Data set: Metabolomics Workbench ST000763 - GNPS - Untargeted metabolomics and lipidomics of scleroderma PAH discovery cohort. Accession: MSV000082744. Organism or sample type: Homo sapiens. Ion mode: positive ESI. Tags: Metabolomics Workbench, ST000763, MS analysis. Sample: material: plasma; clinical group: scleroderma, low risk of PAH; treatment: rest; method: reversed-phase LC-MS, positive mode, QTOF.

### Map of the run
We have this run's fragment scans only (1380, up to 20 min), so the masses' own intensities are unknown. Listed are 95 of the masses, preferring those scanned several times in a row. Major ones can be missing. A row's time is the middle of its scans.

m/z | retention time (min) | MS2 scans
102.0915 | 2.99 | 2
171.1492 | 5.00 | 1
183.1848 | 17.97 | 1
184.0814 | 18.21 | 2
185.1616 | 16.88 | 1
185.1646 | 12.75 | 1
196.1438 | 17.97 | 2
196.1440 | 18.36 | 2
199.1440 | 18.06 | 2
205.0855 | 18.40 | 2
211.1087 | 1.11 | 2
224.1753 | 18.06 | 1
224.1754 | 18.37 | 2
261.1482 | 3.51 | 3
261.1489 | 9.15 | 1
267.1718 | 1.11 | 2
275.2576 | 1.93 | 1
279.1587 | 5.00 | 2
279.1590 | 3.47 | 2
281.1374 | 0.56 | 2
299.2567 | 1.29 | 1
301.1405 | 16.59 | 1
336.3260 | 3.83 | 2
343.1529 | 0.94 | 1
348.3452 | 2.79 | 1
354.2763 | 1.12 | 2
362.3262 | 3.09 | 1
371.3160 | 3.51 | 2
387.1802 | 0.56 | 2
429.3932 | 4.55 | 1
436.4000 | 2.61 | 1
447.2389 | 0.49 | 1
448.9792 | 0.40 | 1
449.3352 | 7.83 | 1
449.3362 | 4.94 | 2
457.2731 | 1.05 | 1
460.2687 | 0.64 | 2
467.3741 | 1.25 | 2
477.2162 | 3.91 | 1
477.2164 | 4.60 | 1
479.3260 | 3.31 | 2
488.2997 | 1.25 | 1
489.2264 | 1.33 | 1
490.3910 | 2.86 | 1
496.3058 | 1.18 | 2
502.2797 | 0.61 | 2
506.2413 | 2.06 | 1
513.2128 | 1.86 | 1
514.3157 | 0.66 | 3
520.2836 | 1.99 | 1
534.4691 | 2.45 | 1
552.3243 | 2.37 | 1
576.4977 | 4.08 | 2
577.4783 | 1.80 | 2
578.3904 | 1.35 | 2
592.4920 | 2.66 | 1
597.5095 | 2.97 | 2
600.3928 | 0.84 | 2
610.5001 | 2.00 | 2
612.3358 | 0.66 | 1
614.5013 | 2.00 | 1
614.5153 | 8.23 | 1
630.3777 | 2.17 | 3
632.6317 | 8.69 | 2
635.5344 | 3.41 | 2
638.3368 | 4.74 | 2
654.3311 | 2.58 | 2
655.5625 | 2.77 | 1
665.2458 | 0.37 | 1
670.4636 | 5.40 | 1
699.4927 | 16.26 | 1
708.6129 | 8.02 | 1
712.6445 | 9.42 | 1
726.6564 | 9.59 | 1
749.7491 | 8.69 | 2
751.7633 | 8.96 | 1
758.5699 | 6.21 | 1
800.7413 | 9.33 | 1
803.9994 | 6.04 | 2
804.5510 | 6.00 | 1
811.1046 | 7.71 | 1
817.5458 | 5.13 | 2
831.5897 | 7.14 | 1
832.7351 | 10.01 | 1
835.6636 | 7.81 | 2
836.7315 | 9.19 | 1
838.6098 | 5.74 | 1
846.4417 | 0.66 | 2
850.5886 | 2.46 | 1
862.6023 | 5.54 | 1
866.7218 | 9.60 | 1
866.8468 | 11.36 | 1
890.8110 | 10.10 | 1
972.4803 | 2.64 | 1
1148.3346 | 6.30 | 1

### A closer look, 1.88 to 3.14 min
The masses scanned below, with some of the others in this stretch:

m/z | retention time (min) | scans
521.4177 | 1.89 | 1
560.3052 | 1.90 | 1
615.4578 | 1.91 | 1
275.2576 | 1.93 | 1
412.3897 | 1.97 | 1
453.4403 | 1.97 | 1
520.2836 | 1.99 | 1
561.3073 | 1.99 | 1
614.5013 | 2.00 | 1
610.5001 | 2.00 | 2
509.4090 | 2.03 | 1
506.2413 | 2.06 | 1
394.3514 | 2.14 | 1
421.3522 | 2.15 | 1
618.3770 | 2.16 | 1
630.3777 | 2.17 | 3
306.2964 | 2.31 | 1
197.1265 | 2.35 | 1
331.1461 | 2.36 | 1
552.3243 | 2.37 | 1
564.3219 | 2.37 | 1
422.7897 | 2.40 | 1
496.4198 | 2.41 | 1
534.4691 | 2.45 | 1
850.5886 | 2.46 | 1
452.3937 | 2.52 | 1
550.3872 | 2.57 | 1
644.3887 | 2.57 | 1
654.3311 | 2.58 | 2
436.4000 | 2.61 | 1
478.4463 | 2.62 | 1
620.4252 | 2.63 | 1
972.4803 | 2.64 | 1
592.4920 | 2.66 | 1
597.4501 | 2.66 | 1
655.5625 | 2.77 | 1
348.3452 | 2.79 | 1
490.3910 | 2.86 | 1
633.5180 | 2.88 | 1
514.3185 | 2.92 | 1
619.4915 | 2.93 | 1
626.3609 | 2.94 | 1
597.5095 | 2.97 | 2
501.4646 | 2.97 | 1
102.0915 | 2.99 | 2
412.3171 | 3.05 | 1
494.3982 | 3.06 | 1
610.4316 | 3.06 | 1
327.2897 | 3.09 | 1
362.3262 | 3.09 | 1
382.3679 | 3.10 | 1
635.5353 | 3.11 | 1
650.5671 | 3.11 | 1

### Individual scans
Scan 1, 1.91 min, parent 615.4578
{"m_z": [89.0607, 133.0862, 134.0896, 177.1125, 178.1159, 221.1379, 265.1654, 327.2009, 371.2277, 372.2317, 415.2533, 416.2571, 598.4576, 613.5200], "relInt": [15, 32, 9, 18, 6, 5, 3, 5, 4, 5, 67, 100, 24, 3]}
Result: Ion formula C36H64NaO6+; adduct and structure open. This ion alone may not settle the call.

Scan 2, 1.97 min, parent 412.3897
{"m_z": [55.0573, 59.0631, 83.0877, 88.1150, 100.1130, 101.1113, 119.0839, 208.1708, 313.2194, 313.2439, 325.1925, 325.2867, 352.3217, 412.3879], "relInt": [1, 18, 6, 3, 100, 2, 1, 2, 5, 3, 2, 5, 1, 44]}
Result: By mass alone: 100.1130 C6H14N+. Tentative formulas, best first: C24H50N3O2+, score 0.26.

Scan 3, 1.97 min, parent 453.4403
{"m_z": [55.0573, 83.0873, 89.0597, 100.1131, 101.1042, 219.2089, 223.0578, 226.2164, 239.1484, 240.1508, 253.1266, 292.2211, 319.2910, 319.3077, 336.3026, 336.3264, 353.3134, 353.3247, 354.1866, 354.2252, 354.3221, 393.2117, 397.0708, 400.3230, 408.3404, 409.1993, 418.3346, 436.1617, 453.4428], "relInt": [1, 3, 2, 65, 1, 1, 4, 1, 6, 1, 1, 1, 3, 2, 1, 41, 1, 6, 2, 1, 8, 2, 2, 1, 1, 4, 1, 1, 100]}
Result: By mass alone: 100.1131 C6H14N+. Tentative formulas, best first: C28H57N2O2+, score 0.32.

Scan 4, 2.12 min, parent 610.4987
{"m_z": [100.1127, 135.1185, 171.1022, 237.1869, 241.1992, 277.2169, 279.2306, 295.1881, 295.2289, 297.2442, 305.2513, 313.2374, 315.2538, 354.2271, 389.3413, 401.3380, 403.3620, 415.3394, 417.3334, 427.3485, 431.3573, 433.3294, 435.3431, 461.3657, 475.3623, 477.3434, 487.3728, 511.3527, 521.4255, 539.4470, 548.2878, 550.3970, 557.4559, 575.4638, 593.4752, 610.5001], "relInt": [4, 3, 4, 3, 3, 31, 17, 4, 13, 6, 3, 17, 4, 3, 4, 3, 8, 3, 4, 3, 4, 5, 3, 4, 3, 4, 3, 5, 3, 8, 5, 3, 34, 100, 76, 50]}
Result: C36H68NO6+; most likely C36H64O6 as [M+NH4]+. No structure assigned.
Peak formulas, by exact mass:
610.5001 = C36H68NO6+ (precursor)
593.4752 = C36H65O6+ (NH3 lost)
575.4638 = C36H63O5+ (H2O + NH3 lost)
557.4559 = C36H61O4+ (2 H2O + NH3 lost)
539.4470 = C36H59O3+
389.3413 = C26H45O2+
315.2538 = C18H35O4+
313.2374 = C18H33O4+
297.2442 = C18H33O3+
279.2306 = C18H31O2+
277.2169 = C18H29O2+

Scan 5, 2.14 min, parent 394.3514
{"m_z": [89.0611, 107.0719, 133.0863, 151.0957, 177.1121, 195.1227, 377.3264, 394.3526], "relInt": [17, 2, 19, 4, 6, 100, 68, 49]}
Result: C21H48NO5+; most likely C21H44O5 as [M+NH4]+. No structure assigned. Likely class: Organooxygen compounds.
Chance of each structure for C21H44O5 [M+NH4]+:
2-[2-[2-(2-tridecoxyethoxy)ethoxy]ethoxy]ethanol, CCCCCCCCCCCCCOCCOCCOCCOCCO 0.26
2-[2-[2-[2-(11-methyldodecoxy)ethoxy]ethoxy]ethoxy]ethanol, CC(C)CCCCCCCCCCOCCOCCOCCOCCO 0.03
other 0.71
Peak formulas, by exact mass:
394.3526 = C21H48NO5+ (precursor)
377.3264 = C21H45O5+ (NH3 lost)
195.1227 = C8H19O5+

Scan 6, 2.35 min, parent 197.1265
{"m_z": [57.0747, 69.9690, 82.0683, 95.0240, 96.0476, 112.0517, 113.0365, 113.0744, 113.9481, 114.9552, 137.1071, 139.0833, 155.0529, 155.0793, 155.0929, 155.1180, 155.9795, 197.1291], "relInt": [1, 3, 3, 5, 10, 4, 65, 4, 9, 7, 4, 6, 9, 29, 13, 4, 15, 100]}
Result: Tentative composition C10H17N2O2+. This scan alone may not settle the call.

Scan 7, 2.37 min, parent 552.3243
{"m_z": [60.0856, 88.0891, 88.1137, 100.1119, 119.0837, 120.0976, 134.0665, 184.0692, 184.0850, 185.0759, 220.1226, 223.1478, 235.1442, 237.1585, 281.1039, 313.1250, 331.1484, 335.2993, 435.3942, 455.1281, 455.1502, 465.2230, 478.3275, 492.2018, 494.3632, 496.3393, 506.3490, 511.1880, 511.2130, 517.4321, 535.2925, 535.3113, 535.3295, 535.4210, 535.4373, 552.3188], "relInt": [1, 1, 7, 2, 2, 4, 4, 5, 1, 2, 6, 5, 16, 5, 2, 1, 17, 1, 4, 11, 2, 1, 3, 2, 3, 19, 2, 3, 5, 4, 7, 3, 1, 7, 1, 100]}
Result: Neutral losses: C2H2O3 to 478.3275. By mass alone: 100.1119 C6H14N+.

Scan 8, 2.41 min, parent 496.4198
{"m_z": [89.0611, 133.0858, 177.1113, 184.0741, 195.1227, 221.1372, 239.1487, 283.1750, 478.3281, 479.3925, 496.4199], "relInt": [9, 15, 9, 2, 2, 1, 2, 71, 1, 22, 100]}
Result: C26H58NO7+; most likely C26H54O7 as [M+NH4]+. No structure assigned. Likely class: Organooxygen compounds.
Peak formulas, by exact mass:
496.4199 = C26H58NO7+ (precursor)
479.3925 = C26H55O7+ (NH3 lost)
283.1750 = C12H27O7+

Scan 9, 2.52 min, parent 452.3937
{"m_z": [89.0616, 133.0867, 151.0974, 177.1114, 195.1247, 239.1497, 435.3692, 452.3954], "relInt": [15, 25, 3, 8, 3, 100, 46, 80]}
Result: C24H54NO6+; most likely C24H50O6 as [M+NH4]+. No structure assigned. Likely class: Organooxygen compounds.
Chance of each structure for C24H50O6 [M+NH4]+:
CCCCCCCCCCCCCCOCCOCCOCCOCCOCCO 0.43
CCCCCCCCCCCCC(C)OCCOCCOCCOCCOCCO (in silico) 0.05
other 0.52
Peak formulas, by exact mass:
452.3954 = C24H54NO6+ (precursor)
435.3692 = C24H51O6+ (NH3 lost)
239.1497 = C10H23O6+

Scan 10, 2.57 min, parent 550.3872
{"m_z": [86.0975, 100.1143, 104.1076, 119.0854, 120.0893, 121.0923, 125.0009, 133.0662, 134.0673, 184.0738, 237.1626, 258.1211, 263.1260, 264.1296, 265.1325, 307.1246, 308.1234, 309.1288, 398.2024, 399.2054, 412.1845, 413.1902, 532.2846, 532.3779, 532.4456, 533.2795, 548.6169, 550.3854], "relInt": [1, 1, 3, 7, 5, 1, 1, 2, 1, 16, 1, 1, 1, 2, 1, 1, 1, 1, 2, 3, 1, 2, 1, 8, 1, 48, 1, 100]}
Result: Level 3: LPC 20:1 | C28H56NO7P | [M+H]+.
Peak formulas, by exact mass:
550.3854 = C28H57NO7P+ (precursor)
532.3779 = C28H55NO6P+ (H2O lost)
184.0738 = C5H15NO4P+
119.0854 = C9H11+
104.1076 = C5H14NO+

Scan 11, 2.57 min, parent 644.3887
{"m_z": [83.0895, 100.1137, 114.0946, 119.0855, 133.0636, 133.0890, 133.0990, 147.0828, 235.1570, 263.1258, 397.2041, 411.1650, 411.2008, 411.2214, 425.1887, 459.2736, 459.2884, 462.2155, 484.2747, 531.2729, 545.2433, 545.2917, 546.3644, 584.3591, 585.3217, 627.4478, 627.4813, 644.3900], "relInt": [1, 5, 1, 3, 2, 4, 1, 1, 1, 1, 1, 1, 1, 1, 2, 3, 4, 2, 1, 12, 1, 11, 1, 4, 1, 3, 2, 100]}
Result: Tentative composition C31H60NNaO9P+. This ion alone may not settle the call.

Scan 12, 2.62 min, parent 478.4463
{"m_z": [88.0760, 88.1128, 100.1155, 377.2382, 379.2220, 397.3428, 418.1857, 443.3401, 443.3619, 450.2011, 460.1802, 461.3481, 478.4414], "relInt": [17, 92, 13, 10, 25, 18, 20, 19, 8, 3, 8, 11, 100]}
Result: By mass alone: 88.1128 C5H14N+, 88.0760 C4H10NO+.

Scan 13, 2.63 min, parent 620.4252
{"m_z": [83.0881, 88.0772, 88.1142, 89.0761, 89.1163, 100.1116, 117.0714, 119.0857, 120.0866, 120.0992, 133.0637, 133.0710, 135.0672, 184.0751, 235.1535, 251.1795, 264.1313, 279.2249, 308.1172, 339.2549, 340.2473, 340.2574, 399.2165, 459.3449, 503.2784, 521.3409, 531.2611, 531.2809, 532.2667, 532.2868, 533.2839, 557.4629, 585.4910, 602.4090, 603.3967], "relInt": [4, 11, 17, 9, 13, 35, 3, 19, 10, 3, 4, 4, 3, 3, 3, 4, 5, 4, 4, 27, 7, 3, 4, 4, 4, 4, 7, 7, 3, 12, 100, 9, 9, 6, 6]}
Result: By mass alone: 119.0857 C9H11+, 100.1116 C6H14N+.

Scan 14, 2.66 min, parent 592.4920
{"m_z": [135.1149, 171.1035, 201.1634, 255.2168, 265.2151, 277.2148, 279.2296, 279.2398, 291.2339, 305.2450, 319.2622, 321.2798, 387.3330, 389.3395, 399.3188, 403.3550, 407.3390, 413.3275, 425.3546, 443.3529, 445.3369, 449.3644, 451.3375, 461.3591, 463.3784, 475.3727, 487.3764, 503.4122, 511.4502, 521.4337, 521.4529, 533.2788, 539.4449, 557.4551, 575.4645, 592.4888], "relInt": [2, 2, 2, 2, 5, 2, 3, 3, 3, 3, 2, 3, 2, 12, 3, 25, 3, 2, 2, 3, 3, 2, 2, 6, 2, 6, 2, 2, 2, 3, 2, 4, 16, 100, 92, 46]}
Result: C36H66NO5+; most likely C36H62O5 as [M+NH4]+. No structure assigned.
Peak formulas, by exact mass:
592.4888 = C36H66NO5+ (precursor)
575.4645 = C36H63O5+ (NH3 lost)
557.4551 = C36H61O4+ (H2O + NH3 lost)
539.4449 = C36H59O3+ (2 H2O + NH3 lost)
403.3550 = C27H47O2+
389.3395 = C26H45O2+
265.2151 = C17H29O2+

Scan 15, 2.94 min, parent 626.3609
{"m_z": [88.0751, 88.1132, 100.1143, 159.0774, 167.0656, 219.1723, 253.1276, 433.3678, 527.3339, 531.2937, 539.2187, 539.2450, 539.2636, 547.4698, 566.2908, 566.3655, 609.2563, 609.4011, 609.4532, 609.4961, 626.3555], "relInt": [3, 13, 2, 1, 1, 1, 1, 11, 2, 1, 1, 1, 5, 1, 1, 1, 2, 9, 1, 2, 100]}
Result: By mass alone: 88.1132 C5H14N+, 88.0751 C4H10NO+.

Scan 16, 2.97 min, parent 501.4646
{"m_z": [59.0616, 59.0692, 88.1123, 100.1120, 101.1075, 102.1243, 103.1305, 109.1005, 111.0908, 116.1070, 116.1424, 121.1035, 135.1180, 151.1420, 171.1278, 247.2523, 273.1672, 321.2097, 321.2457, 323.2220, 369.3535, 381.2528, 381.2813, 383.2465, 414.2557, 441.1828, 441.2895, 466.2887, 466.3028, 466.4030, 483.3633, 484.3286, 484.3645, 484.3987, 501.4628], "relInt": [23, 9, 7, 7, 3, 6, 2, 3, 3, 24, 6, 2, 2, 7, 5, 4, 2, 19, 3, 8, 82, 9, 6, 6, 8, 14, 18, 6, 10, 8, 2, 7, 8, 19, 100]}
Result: Tentative composition C34H61O2+.

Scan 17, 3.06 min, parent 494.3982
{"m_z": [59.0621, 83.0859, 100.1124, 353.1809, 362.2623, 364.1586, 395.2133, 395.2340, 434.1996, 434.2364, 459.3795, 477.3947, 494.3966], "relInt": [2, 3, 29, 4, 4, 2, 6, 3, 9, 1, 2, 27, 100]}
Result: By mass alone: 100.1124 C6H14N+, 83.0859 C6H11+.

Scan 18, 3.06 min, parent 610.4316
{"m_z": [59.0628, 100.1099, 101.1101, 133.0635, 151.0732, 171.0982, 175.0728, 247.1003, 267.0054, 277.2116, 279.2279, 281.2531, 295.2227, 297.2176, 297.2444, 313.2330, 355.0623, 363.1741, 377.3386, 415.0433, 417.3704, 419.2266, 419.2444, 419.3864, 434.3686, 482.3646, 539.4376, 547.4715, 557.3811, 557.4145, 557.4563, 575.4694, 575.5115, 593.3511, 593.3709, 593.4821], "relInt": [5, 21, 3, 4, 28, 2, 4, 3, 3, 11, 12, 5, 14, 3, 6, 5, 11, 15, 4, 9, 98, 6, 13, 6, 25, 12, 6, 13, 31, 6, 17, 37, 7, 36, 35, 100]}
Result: Ion formula C34H60NO8+; adduct and structure open. This scan alone may not settle the call.

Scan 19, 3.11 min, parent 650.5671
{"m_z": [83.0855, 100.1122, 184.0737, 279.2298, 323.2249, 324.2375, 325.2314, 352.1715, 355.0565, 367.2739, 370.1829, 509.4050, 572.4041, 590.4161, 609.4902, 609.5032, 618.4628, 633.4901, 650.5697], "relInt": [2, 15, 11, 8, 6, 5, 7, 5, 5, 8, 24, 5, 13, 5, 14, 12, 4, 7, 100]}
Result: By mass alone: 100.1122 C6H14N+, 83.0855 C6H11+.

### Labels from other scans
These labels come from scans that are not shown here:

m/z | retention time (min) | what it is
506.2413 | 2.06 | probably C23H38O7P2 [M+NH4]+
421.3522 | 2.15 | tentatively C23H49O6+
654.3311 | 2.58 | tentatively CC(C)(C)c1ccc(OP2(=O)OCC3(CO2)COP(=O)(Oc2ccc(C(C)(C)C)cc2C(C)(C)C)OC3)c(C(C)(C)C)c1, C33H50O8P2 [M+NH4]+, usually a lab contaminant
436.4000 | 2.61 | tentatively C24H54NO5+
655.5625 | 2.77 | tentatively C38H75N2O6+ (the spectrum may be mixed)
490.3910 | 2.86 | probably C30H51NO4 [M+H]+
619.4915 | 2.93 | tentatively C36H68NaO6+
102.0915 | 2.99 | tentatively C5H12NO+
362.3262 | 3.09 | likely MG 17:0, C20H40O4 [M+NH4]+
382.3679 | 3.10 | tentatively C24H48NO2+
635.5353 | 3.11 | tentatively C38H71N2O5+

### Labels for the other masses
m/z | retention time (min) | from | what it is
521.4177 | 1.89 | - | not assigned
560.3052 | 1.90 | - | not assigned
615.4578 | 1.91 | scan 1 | probably C36H64NaO6+
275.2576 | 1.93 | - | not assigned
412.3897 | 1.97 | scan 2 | not assigned
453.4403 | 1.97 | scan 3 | not assigned
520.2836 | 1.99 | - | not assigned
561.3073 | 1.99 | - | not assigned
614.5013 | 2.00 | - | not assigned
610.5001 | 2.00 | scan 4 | probably C36H64O6 [M+NH4]+
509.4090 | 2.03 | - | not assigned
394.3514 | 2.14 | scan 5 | probably C21H44O5 [M+NH4]+, in a PEG-type series, so probably a contaminant
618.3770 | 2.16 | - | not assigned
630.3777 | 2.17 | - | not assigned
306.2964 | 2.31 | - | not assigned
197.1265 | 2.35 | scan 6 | tentatively C10H17N2O2+
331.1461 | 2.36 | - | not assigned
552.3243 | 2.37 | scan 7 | not assigned
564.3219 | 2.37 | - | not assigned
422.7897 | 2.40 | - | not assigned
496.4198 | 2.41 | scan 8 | probably C26H54O7 [M+NH4]+, in a PEG-type series, so probably a contaminant
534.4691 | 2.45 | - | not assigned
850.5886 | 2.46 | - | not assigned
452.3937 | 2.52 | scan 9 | probably C24H50O6 [M+NH4]+, in a PEG-type series, so probably a contaminant
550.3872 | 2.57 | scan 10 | LPC 20:1, C28H56NO7P [M+H]+
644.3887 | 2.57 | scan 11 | tentatively C31H60NNaO9P+
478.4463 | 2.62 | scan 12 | not assigned
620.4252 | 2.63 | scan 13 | not assigned
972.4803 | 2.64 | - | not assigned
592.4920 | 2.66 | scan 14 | probably C36H62O5 [M+NH4]+
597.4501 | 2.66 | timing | probably [M+Na]+ of the molecule that gives 592.4920 (C36H62O5)
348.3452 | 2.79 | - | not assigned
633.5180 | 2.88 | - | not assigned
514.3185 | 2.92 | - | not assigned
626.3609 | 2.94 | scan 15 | not assigned
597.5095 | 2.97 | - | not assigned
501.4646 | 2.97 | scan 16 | tentatively C34H61O2+
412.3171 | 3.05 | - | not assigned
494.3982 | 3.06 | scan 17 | not assigned
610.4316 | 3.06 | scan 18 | probably C34H60NO8+
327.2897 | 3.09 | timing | probably [M+H-H2O]+ of the molecule that gives 362.3262 (likely MG 17:0)
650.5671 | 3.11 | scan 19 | not assigned

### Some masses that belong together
- At 2.66 min, 2 masses probably come from one molecule, C36H62O5: 592.4920 [M+NH4]+ and 597.4501 [M+Na]+.
- At 3.09 min, 2 masses probably come from one molecule, likely MG 17:0 (C20H40O4): 362.3262 [M+NH4]+ and 327.2897 [M+H-H2O]+.